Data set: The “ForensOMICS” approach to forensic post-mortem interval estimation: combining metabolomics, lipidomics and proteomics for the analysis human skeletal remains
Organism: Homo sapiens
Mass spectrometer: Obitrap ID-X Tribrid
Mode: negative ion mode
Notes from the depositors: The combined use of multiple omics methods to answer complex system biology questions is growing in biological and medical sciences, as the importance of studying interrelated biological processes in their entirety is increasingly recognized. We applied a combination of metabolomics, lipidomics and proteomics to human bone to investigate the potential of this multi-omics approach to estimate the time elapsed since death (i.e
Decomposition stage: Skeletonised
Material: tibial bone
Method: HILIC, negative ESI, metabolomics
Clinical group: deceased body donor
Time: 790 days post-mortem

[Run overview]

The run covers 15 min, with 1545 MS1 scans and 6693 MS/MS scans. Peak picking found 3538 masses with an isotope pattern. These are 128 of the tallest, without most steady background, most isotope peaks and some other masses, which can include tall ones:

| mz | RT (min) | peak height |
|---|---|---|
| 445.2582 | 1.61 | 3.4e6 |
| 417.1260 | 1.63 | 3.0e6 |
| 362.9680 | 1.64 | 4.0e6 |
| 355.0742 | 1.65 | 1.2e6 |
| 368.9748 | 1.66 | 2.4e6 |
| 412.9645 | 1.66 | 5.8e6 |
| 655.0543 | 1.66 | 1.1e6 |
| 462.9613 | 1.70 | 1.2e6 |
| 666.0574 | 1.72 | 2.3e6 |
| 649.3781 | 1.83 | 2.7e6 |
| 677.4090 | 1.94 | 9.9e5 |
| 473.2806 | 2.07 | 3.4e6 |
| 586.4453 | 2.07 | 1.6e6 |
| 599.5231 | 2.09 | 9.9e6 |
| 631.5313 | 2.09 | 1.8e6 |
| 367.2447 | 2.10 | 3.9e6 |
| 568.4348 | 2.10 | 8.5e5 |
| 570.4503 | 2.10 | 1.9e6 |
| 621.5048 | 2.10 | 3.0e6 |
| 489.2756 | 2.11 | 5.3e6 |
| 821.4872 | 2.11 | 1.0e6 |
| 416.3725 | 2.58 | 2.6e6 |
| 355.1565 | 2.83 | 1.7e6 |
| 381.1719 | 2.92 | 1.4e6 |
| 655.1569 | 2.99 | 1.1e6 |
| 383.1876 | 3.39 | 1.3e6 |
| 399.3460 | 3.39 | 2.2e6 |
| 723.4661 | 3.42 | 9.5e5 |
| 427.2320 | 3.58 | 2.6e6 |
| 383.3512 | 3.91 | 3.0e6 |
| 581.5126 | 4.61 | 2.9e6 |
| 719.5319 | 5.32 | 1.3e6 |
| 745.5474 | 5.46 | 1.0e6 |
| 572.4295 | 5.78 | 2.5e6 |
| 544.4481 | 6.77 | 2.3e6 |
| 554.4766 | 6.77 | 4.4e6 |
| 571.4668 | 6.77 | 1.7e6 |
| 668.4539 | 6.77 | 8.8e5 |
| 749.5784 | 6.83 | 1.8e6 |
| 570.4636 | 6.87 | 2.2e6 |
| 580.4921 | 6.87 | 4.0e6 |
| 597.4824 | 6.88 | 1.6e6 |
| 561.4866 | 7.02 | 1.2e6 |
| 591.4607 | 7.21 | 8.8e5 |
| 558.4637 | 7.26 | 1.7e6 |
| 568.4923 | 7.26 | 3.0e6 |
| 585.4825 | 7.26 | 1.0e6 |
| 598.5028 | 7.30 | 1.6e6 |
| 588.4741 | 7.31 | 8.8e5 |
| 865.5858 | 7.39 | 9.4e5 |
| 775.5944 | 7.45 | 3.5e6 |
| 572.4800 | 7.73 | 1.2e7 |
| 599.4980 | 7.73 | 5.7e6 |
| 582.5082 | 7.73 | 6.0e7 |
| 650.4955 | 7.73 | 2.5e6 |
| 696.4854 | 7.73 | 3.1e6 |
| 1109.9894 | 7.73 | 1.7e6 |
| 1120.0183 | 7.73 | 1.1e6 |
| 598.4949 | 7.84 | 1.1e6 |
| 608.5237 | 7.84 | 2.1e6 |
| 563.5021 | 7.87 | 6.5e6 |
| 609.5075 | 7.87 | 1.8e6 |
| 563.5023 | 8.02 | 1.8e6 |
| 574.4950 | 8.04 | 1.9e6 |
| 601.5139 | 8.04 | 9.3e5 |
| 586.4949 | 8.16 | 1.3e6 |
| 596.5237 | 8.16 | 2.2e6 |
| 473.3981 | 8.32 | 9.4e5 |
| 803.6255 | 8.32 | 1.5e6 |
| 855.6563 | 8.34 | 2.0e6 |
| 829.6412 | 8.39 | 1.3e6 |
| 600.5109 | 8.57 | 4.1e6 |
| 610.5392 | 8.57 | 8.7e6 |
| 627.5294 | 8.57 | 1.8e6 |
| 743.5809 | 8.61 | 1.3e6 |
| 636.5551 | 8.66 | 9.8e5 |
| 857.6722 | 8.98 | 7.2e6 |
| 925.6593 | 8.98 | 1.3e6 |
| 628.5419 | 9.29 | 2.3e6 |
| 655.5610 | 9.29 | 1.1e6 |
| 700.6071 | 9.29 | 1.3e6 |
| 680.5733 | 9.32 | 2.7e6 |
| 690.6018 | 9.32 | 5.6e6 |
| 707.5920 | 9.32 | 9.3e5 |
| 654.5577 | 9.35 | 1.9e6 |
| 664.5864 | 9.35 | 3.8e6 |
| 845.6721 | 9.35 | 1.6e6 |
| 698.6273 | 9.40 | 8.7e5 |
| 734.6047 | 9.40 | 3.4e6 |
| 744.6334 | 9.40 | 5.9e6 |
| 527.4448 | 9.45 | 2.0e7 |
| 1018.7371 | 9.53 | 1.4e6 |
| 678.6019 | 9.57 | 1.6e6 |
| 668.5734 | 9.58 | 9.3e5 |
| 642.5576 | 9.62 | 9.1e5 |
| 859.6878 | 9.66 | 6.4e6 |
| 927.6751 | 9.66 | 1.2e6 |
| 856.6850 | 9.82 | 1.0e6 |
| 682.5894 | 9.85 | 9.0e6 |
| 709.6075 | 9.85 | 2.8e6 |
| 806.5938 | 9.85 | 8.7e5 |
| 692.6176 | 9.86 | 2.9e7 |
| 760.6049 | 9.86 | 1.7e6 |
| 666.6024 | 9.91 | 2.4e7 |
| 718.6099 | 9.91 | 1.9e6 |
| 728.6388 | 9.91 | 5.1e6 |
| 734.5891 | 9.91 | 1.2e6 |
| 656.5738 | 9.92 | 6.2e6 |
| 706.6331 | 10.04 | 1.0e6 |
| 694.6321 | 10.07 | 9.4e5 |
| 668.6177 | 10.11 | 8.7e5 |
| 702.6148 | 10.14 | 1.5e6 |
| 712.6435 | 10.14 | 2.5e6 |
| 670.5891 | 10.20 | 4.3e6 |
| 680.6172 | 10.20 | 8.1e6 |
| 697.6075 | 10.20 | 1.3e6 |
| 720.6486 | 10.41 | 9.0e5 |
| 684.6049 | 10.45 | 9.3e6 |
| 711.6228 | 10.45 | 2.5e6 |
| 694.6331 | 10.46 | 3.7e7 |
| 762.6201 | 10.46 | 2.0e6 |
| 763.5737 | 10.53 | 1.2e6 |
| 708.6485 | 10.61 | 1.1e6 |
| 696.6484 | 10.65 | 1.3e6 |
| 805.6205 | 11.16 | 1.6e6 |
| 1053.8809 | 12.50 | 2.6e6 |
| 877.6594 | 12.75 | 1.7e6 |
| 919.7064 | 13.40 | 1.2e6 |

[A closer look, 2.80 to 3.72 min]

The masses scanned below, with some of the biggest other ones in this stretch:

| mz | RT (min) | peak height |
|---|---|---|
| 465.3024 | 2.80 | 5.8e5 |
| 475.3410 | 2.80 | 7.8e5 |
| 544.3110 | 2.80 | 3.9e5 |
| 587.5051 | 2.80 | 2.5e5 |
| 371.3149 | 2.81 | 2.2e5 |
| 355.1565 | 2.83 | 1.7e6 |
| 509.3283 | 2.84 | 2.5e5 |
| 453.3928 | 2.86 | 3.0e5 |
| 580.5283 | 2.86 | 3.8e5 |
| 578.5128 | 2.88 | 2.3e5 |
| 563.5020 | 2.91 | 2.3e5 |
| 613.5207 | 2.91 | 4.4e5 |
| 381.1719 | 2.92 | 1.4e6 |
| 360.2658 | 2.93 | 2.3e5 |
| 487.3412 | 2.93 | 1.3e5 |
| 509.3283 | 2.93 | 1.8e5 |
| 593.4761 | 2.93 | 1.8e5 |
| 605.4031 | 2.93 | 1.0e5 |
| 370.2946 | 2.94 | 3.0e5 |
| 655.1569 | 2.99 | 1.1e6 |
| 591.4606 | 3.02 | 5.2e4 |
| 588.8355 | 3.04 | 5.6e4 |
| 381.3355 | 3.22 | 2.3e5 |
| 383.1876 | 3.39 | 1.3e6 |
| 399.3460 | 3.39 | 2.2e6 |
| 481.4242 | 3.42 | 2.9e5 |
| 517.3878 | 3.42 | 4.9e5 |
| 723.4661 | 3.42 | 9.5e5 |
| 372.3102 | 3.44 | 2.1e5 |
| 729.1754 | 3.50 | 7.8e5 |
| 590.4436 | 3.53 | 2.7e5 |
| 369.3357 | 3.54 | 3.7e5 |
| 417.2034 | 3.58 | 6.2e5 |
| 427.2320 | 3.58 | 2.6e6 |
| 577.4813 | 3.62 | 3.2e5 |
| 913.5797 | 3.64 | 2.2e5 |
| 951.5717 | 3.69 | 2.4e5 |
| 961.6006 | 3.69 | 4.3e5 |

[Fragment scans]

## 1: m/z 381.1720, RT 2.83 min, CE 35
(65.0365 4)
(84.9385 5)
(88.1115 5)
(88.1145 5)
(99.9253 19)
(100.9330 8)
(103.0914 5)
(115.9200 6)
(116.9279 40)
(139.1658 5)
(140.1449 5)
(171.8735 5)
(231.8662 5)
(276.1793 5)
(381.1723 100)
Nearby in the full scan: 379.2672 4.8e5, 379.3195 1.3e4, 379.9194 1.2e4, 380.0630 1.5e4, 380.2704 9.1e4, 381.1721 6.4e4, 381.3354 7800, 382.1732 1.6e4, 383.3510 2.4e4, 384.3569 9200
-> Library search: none. No confident formula.

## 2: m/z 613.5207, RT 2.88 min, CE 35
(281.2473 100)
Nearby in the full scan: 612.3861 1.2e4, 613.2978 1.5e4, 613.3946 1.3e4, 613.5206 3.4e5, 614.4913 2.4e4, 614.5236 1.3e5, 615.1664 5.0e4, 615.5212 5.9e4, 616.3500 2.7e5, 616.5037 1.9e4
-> Tentative composition C40H69O4-. Estimated probability 0.64.
Peaks:
  281.2473 C18H33O2-

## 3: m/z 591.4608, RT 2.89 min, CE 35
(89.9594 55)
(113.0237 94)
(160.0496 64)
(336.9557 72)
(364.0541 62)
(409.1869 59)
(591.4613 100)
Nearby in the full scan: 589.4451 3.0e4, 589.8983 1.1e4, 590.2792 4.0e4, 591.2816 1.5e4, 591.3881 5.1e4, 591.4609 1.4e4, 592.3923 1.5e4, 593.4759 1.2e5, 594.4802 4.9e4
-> The ion is C36H63O6-. This scan alone may not settle the call. The spectrum may be mixed.

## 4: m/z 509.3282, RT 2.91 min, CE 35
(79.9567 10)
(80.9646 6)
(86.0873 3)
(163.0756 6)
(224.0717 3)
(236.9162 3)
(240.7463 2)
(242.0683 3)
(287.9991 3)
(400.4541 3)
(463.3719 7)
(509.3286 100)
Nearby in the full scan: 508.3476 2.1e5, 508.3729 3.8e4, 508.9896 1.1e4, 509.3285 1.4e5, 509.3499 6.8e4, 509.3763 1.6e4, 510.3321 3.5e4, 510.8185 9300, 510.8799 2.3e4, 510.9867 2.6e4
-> Tentative composition C29H49O5S-. Estimated probability 0.85. Likely class: Prenol lipids. This scan alone may not settle the call.
Peaks:
  509.3286 C29H49O5S- (precursor)
  163.0756 C10H11O2-
  80.9646 HO3S-

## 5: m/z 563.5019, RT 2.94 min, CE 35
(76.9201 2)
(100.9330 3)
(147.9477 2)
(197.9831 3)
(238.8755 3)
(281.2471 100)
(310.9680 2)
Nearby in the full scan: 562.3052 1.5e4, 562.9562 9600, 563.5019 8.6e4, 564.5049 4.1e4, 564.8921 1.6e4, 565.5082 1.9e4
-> Tentative composition C36H67O4-. Estimated probability 0.75.
Peaks:
  281.2471 C18H33O2-

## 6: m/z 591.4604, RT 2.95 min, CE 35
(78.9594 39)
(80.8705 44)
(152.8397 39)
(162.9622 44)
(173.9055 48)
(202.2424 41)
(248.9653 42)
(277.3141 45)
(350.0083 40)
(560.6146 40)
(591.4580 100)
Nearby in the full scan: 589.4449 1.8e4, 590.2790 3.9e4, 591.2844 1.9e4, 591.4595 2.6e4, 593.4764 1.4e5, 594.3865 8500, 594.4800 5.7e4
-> Tentative composition C36H63O6-. This scan alone may not settle the call. Some main peaks are unassigned, so the spectrum may be mixed.

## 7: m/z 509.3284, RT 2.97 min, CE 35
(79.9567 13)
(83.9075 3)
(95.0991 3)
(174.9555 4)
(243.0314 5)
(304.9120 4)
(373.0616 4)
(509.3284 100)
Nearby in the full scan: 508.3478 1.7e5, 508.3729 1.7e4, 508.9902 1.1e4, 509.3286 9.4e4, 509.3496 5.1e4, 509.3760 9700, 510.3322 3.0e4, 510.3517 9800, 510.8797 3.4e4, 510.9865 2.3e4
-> The ion is C29H49O5S-. This scan alone may not settle the call.

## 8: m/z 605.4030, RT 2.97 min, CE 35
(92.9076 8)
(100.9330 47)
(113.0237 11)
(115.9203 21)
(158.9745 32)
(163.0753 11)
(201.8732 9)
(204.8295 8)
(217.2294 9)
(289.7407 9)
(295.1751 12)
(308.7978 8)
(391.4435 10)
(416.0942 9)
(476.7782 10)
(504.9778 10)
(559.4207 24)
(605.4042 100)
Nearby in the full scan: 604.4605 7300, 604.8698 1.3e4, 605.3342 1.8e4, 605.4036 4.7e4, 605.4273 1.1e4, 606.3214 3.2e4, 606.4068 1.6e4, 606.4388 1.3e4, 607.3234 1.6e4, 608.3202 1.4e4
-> Tentative composition C35H57O8-. This scan alone may not settle the call.

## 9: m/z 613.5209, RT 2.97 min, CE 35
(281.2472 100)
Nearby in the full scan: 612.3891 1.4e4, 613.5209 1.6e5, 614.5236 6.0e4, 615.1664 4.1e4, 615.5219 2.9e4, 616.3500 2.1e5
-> Tentative composition C40H69O4-. Estimated probability 0.66.
Peaks:
  281.2472 C18H33O2-

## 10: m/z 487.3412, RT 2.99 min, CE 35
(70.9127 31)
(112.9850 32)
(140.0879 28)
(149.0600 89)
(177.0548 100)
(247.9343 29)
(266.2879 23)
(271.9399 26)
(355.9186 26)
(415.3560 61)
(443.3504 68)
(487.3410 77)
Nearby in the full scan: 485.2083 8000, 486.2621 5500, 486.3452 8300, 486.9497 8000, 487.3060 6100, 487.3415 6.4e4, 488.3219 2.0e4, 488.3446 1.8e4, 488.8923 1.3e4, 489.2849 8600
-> Tentative composition C30H47O5-. This scan alone may not settle the call. Estimated probability 0.77.
Peaks:
  487.3410 C30H47O5- (precursor)
  443.3504 C29H47O3- (loss of CO2)
  415.3560 C28H47O2- (loss of C2O3)
  177.0548 C10H9O3-
  149.0600 C9H9O2-

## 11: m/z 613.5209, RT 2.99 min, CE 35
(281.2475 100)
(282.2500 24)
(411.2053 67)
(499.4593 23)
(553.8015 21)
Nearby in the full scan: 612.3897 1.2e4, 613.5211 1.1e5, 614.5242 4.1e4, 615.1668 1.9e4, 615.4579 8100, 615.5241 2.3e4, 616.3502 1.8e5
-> Tentative composition C40H69O4-. Some main peaks are unassigned, so the spectrum may be mixed.

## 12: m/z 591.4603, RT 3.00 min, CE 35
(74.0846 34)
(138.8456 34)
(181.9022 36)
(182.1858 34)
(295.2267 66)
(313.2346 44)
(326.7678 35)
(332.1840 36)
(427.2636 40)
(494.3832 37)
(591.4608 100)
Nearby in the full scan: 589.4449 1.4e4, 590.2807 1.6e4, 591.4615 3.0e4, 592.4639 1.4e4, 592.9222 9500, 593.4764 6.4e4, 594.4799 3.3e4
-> Tentative composition C36H63O6-. This scan alone may not settle the call. Some main peaks are unassigned, so the spectrum may be mixed.

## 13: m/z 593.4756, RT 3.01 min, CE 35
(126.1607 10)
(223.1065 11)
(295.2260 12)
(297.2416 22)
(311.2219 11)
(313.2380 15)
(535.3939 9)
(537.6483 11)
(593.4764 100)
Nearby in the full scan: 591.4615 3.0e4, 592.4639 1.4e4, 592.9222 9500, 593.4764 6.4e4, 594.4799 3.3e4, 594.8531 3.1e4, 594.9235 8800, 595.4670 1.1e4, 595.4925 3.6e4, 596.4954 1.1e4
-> Tentative composition C36H65O6-. Estimated probability 0.62.
Peaks:
  593.4764 C36H65O6- (precursor)
  535.3939 C32H55O6- (loss of C4H10)
  313.2380 C18H33O4-
  311.2219 C18H31O4-
  297.2416 C18H33O3-
  295.2260 C18H31O3-

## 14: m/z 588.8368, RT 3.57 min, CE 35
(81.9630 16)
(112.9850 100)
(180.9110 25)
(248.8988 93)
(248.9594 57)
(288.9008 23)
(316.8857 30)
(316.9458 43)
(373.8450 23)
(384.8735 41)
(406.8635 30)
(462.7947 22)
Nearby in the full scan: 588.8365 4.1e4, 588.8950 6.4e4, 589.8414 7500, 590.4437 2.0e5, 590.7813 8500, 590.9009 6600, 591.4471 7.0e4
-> Reads as inorganic or metal-containing ion. Estimated probability 0.80. The spectrum may be mixed.

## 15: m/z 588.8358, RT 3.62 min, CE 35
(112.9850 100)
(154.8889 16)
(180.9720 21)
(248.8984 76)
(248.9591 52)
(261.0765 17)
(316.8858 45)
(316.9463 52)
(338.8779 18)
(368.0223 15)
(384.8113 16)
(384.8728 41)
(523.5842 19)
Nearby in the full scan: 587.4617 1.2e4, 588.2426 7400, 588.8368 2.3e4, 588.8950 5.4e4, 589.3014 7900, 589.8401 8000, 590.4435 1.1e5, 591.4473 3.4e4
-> Reads as inorganic or metal-containing ion. Estimated probability 0.80. The spectrum may be mixed.

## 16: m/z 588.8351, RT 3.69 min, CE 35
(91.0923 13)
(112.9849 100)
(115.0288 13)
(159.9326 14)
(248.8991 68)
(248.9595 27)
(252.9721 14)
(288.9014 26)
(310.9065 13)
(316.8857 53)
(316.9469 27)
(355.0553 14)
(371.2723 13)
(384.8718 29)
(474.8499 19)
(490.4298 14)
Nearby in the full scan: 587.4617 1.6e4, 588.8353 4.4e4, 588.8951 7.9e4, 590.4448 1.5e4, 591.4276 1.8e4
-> Reads as inorganic or metal-containing ion. Estimated probability 0.80. The spectrum may be mixed.

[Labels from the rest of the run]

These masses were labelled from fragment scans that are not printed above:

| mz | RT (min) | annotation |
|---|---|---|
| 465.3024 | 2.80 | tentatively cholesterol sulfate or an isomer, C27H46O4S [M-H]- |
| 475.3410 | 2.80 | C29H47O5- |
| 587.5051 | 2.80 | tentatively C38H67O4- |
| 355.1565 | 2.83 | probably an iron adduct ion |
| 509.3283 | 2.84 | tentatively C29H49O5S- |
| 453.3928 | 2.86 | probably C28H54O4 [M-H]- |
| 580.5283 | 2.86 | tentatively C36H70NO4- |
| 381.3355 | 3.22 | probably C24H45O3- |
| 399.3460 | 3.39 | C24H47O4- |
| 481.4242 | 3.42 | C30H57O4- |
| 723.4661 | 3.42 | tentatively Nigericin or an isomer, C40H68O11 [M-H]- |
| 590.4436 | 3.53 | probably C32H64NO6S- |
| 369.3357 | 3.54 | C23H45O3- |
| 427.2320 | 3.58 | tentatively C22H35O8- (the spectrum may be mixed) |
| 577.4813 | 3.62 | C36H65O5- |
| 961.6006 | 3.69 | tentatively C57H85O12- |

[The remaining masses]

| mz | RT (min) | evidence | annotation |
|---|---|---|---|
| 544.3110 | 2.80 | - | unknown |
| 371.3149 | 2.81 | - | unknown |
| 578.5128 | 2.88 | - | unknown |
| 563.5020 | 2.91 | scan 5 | tentatively C36H67O4- |
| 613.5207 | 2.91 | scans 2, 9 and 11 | tentatively C40H69O4- |
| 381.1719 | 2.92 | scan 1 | unknown |
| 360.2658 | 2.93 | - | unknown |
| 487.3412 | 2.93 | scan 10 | tentatively C30H47O5- |
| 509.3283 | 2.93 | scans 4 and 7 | tentatively C29H49O5S- |
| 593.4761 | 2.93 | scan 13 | tentatively C36H65O6- |
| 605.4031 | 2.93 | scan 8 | tentatively C35H57O8- |
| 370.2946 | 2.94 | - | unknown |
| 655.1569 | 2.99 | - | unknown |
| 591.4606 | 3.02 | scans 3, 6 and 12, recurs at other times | probably C36H63O6- (the spectrum may be mixed) (perhaps background, or a peak's tail) |
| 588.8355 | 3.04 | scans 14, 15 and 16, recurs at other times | probably an inorganic or metal-containing ion (perhaps background, or a peak's tail) |
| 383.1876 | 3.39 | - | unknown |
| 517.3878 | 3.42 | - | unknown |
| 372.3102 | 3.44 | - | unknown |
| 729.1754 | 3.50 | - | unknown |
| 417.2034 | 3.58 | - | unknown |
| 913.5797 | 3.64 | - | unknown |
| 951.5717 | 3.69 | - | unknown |